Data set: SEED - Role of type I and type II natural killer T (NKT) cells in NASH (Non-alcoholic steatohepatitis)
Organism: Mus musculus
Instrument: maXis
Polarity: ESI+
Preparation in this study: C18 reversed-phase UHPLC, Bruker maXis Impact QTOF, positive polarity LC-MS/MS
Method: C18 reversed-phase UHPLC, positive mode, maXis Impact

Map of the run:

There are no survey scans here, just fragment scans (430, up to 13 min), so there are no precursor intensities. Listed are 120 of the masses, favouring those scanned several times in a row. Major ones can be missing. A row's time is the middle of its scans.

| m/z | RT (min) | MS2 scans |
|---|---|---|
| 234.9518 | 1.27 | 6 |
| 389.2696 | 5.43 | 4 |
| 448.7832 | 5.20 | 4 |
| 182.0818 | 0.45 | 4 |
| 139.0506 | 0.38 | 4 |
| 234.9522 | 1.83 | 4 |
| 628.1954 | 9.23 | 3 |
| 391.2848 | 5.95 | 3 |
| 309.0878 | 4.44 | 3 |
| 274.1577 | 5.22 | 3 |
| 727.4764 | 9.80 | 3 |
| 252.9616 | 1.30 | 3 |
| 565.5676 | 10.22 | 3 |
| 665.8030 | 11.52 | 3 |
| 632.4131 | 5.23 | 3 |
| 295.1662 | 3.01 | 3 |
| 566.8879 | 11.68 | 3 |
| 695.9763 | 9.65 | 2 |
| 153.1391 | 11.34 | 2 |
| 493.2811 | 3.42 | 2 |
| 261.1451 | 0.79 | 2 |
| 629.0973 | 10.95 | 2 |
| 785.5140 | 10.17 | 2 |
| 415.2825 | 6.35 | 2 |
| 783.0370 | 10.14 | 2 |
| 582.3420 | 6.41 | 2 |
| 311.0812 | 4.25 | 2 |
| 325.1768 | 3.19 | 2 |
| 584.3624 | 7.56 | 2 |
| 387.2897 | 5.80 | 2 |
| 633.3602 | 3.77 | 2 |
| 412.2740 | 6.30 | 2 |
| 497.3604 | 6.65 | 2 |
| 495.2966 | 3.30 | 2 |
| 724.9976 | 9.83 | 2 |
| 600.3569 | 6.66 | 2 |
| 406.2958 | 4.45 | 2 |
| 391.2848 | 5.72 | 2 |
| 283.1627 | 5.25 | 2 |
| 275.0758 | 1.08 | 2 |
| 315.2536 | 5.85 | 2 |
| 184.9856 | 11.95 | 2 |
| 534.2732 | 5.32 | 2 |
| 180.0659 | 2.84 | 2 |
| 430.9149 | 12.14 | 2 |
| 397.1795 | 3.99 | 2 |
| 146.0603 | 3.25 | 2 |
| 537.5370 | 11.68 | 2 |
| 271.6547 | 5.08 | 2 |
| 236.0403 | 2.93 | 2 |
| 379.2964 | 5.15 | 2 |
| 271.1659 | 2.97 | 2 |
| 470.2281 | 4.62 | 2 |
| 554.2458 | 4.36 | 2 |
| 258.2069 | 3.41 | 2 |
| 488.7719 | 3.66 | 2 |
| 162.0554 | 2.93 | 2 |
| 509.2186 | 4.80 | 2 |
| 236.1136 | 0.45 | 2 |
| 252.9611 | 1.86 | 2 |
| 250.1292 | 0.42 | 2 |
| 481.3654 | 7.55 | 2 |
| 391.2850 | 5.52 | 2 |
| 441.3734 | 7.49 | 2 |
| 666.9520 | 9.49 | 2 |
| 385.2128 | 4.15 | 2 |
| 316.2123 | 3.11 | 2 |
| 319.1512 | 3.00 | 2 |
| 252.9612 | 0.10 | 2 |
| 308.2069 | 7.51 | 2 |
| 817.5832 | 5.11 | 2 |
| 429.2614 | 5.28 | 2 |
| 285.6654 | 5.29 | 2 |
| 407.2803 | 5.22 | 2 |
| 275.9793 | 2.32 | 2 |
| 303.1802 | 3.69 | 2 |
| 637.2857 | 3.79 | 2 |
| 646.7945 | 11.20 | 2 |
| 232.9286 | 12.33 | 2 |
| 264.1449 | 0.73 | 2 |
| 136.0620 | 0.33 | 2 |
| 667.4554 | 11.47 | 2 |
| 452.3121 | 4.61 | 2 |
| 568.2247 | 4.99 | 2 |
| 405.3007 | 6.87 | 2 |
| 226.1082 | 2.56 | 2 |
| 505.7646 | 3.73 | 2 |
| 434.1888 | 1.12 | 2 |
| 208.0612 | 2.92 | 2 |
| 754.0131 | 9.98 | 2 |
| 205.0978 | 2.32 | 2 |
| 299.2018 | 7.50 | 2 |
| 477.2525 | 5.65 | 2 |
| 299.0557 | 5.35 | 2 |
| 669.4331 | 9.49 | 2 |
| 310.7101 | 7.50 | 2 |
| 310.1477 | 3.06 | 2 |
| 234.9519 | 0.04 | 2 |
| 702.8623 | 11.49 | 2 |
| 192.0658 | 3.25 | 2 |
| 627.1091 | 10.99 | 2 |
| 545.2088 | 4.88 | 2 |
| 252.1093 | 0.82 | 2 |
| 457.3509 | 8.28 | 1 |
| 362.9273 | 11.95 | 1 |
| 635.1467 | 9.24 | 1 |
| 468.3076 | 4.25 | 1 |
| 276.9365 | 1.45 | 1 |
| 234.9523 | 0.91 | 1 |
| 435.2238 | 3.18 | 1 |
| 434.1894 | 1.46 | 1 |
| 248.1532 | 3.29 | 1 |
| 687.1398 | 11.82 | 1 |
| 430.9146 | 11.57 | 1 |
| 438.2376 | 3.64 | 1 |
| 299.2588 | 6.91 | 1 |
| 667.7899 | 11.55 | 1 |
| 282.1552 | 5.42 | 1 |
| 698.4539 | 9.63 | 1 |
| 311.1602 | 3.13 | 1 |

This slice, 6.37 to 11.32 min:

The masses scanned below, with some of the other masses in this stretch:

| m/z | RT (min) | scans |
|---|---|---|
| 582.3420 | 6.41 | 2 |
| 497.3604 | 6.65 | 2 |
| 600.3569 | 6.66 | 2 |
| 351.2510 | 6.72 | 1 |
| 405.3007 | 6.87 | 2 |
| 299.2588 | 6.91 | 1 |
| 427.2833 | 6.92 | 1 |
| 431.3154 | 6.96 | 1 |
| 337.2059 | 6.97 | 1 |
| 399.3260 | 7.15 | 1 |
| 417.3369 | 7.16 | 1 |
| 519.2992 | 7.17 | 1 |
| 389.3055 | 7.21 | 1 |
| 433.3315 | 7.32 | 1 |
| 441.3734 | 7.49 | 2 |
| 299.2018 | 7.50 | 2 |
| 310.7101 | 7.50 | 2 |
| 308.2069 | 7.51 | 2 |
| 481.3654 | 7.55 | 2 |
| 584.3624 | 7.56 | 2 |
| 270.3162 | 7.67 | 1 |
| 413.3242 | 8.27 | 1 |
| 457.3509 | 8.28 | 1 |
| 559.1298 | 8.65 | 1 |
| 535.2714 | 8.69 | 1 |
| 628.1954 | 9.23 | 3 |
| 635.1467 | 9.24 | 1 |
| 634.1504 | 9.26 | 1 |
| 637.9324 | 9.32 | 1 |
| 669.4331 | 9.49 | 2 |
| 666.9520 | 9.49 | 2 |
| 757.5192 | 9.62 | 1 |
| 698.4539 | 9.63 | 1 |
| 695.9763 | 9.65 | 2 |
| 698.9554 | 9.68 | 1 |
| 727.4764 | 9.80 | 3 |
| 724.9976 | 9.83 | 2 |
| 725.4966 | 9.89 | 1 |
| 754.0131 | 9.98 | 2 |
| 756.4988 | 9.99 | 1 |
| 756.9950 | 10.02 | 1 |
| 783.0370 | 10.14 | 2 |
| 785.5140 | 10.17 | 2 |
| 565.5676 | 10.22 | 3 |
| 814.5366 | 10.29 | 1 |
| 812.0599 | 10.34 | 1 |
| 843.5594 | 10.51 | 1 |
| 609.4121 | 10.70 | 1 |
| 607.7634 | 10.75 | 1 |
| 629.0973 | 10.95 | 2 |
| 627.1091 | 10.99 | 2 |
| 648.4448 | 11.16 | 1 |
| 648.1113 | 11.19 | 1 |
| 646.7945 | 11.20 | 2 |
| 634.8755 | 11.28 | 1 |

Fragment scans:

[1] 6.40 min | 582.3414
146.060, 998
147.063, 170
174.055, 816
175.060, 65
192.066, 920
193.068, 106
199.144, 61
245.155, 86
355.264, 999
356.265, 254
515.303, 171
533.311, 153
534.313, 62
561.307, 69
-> C34H48NO7+; most likely C34H47NO7 as [M+H]+. No structure assigned. This scan alone may not settle the call.
Chance of each structure for C34H47NO7 [M+H]+:
  CC(CCC(=O)O)C1CCC2C3C(O)CC4CC(OC(=O)CC5C(=O)Nc6ccccc65)CCC4(C)C3CC(O)C12C (in silico) (0.18)
  none of these (0.82)
Assigned peaks:
  m/z 146.060 C9H8NO+
  m/z 174.055 C10H8NO2+
  m/z 192.066 C10H10NO3+
  m/z 245.155 C16H21O2+
  m/z 355.264 C24H35O2+
  m/z 515.303 C30H43O7+ (C4H5N lost)

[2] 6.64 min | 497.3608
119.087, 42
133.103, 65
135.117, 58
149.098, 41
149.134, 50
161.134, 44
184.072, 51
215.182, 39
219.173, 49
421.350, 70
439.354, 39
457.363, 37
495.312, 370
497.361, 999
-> Ion formula probably C32H49O4+. This scan alone may not settle the call.

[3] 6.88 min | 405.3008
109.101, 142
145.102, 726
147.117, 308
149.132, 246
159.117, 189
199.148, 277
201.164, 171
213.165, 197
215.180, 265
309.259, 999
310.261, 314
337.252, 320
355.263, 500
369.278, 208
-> [M+H]+, C25H40O4, COC(=O)CCC(C)C1CCC2C3CCC4CC(O)CCC4(C)C3CC(=O)C12C, methyl (3alpha)-3-hydroxy-12-oxocholan-24-oate [level 2].
Assigned peaks:
  m/z 109.101 C8H13+
  m/z 145.102 C11H13+
  m/z 147.117 C11H15+
  m/z 149.132 C11H17+
  m/z 159.117 C12H15+
  m/z 199.148 C15H19+
  m/z 201.164 C15H21+
  m/z 213.165 C16H21+
  m/z 215.180 C16H23+
  m/z 309.259 C23H33+
  m/z 337.252 C24H33O+
  m/z 355.263 C24H35O2+

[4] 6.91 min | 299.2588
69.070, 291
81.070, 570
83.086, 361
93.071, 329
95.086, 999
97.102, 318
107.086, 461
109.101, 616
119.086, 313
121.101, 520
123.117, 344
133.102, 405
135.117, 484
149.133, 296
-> Tentatively the lipid FA 18:1;O (C18H34O3, [M+H]+).
Assigned peaks:
  m/z 69.070 C5H9+
  m/z 81.070 C6H9+
  m/z 83.086 C6H11+
  m/z 93.071 C7H9+
  m/z 95.086 C7H11+
  m/z 97.102 C7H13+
  m/z 107.086 C8H11+
  m/z 109.101 C8H13+
  m/z 119.086 C9H11+
  m/z 121.101 C9H13+
  m/z 123.117 C9H15+
  m/z 133.102 C10H13+
  m/z 135.117 C10H15+
  m/z 149.133 C11H17+

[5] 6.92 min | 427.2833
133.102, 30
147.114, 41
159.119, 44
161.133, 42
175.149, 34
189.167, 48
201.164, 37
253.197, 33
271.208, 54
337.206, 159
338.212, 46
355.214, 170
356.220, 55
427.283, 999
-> Appears at about the same time as scan 3, and together they fit one molecule, C25H40O4, as [M+H]+ there and [M+Na]+ here. Going by this scan only: Ion formula probably C27H39O4+. This scan alone may not settle the call.

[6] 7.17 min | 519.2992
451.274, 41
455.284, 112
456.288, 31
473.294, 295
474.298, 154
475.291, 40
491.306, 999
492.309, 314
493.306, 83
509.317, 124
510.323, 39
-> Precursor loses CO to 491.306, CH2O2 to 473.294, CH2O2 + H2O to 455.284.

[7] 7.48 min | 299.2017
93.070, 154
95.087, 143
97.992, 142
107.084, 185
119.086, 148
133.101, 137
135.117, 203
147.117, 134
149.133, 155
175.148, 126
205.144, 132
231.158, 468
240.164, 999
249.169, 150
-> Low-mass fragments fit 149.133 C11H17+, 147.117 C11H15+, 135.117 C10H15+, 133.101 C10H13+, 119.086 C9H11+, 95.087 C7H11+, 93.070 C7H9+.

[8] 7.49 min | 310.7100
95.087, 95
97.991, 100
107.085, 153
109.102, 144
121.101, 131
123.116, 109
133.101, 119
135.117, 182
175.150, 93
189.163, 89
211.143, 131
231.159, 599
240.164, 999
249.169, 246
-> Low-mass fragments fit 109.102 C8H13+, 107.085 C8H11+.

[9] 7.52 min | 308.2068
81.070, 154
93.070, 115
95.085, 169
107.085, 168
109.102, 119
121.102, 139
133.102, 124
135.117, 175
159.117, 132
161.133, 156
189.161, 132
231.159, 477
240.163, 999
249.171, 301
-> Low-mass fragments fit 133.102 C10H13+, 121.102 C9H13+, 109.102 C8H13+, 107.085 C8H11+, 95.085 C7H11+, 93.070 C7H9+, 81.070 C6H9+.

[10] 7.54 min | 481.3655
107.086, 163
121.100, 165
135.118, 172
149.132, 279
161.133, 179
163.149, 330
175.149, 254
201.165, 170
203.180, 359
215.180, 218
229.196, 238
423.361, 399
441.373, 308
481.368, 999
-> C30H50NaO3+; most likely C30H50O3 as [M+Na]+. No structure assigned.
Assigned peaks:
  m/z 107.086 C8H11+
  m/z 135.118 C10H15+
  m/z 149.132 C11H17+
  m/z 161.133 C12H17+
  m/z 163.149 C12H19+
  m/z 175.149 C13H19+
  m/z 201.165 C15H21+
  m/z 203.180 C15H23+
  m/z 215.180 C16H23+
  m/z 229.196 C17H25+
  m/z 481.368 precursor

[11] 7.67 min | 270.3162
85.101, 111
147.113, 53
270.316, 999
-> Composition C18H40N+; not identified further. This scan alone may not settle the call.
Assigned peaks:
  m/z 85.101 C6H13+
  m/z 270.316 precursor

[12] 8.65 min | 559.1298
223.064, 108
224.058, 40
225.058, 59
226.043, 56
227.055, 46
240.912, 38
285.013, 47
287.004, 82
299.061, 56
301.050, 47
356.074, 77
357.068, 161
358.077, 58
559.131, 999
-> Reads as siloxane background ion. This scan alone may not settle the call.

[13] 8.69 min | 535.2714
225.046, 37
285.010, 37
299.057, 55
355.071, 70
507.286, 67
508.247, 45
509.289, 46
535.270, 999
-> Reads as siloxane background ion.

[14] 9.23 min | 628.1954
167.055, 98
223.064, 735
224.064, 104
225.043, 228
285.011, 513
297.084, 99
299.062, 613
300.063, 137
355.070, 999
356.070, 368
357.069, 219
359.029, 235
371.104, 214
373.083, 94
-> Reads as siloxane background ion.

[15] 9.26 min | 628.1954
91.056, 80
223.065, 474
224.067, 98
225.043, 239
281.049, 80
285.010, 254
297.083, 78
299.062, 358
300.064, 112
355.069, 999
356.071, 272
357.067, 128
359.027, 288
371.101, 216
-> Reads as siloxane background ion.

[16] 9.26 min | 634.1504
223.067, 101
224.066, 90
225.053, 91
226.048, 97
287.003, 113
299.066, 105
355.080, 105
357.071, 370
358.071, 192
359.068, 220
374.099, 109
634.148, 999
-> Ranked ion formulas (unconfirmed): C20H33N3O18P+ 0.08.

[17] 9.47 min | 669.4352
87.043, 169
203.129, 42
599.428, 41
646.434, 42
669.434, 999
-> Ion formula probably C40H61O8+. This scan alone may not settle the call.
Chance of each structure for C40H60O8 [M+H]+:
  C=C(C)C(=O)OC(COCC(CC)CCCC)COc1ccc2c(OCC(COCC(CC)CCCC)OC(=O)C(=C)C)cccc2c1 (0.08)
  C=C(C)C(=O)OC(COCC(CC)CCCC)COc1ccc2cc(OCC(COCC(CC)CCCC)OC(=O)C(=C)C)ccc2c1 (0.06)
  C=C(C)C(=O)OC(COCC(CC)CCCC)COc1ccc2ccc(OCC(COCC(CC)CCCC)OC(=O)C(=C)C)cc2c1 (0.05)
  C=C(C)C(=O)OC(COCC(CC)CCCC)COc1cccc2c(OCC(COCC(CC)CCCC)OC(=O)C(=C)C)cccc12 (0.03)
  C=C(C)C(=O)OC(COCC(CC)CCCC)COc1ccc(OCC(COCC(CC)CCCC)OC(=O)C(=C)C)c2ccccc12 (0.03)
  none of these (0.75)
Assigned peaks:
  m/z 87.043 C4H7O2+
  m/z 669.434 precursor

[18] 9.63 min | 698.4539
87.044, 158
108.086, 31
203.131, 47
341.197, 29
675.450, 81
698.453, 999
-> Reads as siloxane background ion. This scan alone may not settle the call.

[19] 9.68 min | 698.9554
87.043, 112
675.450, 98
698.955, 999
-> Reads as siloxane background ion. This scan alone may not settle the call.

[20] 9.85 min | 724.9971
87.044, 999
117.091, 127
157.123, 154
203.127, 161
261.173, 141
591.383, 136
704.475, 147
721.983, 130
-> Low-mass fragments fit 157.123 C9H17O2+, 87.044 C4H7O2+.

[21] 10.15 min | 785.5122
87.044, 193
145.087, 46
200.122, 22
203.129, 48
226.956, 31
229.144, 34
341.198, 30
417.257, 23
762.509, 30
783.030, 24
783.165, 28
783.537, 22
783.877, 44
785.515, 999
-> Low-mass fragments fit 145.087 C7H13O3+, 87.044 C4H7O2+.

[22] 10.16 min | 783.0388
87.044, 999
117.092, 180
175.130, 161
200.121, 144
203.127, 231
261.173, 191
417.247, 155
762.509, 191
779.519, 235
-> Low-mass fragments fit 117.092 C6H13O2+, 87.044 C4H7O2+.

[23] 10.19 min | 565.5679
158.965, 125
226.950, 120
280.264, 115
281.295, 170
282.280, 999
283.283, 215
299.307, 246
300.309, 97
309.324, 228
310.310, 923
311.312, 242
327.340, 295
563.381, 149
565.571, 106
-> Ion formula probably C36H73N2O2+. The call may need more than this one scan.
Chance of each structure for C36H72N2O2 [M+H]+:
  N-[2-(hexadecanoylamino)ethyl]octadecanamide, CCCCCCCCCCCCCCCCCC(=O)NCCNC(=O)CCCCCCCCCCCCCCC (0.11)
  CCCCCCCCCCCCCCCC(=O)NCCN(CC)C(=O)CCCCCCCCCCCCCCC (in silico) (0.05)
  none of these (0.84)
Assigned peaks:
  m/z 280.264 C18H34NO+
  m/z 281.295 C18H37N2+
  m/z 282.280 C18H36NO+
  m/z 299.307 C18H39N2O+
  m/z 310.310 C20H40NO+
  m/z 565.571 precursor

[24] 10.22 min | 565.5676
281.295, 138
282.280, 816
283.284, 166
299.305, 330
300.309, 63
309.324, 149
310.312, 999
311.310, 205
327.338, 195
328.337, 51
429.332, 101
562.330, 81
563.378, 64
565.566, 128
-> Ion formula probably C36H73N2O2+. The call may need more than this one scan.
Chance of each structure for C36H72N2O2 [M+H]+:
  N-[2-(hexadecanoylamino)ethyl]octadecanamide, CCCCCCCCCCCCCCCCCC(=O)NCCNC(=O)CCCCCCCCCCCCCCC (0.11)
  CCCCCCCCCCCCCCCC(=O)NCCN(CC)C(=O)CCCCCCCCCCCCCCC (in silico) (0.05)
  none of these (0.84)
Assigned peaks:
  m/z 281.295 C18H37N2+
  m/z 282.280 C18H36NO+
  m/z 299.305 C18H39N2O+
  m/z 310.312 C20H40NO+
  m/z 327.338 C20H43N2O+
  m/z 565.566 precursor

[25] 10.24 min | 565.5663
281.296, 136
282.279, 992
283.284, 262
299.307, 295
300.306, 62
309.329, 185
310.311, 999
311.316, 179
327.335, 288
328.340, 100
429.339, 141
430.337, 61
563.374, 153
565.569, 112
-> Ion formula probably C36H73N2O2+. The call may need more than this one scan.
Chance of each structure for C36H72N2O2 [M+H]+:
  N-[2-(hexadecanoylamino)ethyl]octadecanamide, CCCCCCCCCCCCCCCCCC(=O)NCCNC(=O)CCCCCCCCCCCCCCC (0.10)
  CCCCCCCCCCCCCCCC(=O)NCCN(CC)C(=O)CCCCCCCCCCCCCCC (in silico) (0.04)
  none of these (0.86)
Assigned peaks:
  m/z 281.296 C18H37N2+
  m/z 282.279 C18H36NO+
  m/z 299.307 C18H39N2O+
  m/z 309.329 C20H41N2+
  m/z 310.311 C20H40NO+
  m/z 565.569 precursor

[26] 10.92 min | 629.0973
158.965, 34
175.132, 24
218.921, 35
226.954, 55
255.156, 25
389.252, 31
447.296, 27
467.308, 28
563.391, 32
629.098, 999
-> Reads as inorganic or metal-containing ion. This scan alone may not settle the call.

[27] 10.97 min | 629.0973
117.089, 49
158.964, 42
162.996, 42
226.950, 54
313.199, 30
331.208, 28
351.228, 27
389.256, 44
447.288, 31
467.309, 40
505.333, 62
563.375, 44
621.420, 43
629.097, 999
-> Reads as inorganic or metal-containing ion. This scan alone may not settle the call.

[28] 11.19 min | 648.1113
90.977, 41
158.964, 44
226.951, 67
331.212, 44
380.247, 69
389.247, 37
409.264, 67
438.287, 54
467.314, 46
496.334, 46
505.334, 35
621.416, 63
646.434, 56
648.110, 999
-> Reads as inorganic or metal-containing ion. This scan alone may not settle the call.

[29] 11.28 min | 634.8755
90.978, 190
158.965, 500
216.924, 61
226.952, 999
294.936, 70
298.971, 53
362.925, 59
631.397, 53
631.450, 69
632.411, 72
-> Reads as salt cluster ion.

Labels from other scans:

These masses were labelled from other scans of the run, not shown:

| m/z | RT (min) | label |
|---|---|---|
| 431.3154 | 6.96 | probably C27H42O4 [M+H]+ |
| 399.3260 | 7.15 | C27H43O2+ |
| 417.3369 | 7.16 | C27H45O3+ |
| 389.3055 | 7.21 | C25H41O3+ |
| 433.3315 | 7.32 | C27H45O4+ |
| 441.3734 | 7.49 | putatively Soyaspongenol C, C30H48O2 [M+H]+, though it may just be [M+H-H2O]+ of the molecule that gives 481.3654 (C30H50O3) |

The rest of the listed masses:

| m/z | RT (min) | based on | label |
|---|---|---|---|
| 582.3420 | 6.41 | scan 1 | probably C34H47NO7 [M+H]+ |
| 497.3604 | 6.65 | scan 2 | tentatively C32H49O4+ |
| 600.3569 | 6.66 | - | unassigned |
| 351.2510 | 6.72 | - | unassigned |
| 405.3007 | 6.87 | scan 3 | putatively methyl (3alpha)-3-hydroxy-12-oxocholan-24-oate, C25H40O4 [M+H]+ |
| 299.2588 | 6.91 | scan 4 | tentatively FA 18:1;O, C18H34O3 [M+H]+ |
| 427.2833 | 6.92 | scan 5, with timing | tentatively C27H39O4+, though it may just be [M+Na]+ of the molecule that gives 405.3007 (C25H40O4) |
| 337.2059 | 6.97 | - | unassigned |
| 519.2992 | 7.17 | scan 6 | unassigned |
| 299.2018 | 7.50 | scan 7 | unassigned |
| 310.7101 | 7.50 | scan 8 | unassigned |
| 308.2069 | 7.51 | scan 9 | unassigned |
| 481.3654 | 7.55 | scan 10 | probably C30H50O3 [M+Na]+ |
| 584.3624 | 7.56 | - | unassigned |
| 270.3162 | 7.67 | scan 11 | probably C18H40N+ |
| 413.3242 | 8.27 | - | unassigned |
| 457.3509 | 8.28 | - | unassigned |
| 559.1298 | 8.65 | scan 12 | probably a siloxane background ion |
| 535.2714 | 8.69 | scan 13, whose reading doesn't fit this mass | unassigned |
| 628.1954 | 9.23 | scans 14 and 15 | probably a siloxane background ion |
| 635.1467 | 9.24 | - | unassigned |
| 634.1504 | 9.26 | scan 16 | unassigned |
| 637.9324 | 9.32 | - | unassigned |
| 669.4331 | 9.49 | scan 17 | tentatively C40H61O8+ |
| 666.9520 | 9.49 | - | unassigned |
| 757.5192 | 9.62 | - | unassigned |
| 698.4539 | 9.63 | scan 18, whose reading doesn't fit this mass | unassigned |
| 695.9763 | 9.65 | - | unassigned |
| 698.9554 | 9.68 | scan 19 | probably a siloxane background ion |
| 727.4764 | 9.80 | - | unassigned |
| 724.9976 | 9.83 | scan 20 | unassigned |
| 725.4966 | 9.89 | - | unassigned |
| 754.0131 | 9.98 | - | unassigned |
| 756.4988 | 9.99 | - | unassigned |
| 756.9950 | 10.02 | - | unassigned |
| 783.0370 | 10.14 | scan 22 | unassigned |
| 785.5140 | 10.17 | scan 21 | unassigned |
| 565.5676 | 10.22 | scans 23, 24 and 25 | tentatively C36H73N2O2+ |
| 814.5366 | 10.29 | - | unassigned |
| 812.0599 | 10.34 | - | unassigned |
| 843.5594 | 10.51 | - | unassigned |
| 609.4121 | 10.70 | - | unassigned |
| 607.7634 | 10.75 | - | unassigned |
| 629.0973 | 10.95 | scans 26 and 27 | probably an inorganic or metal-containing ion |
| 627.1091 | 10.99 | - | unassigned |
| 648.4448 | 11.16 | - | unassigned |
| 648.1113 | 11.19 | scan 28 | probably an inorganic or metal-containing ion |
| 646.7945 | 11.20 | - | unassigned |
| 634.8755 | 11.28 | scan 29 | probably a salt cluster ion |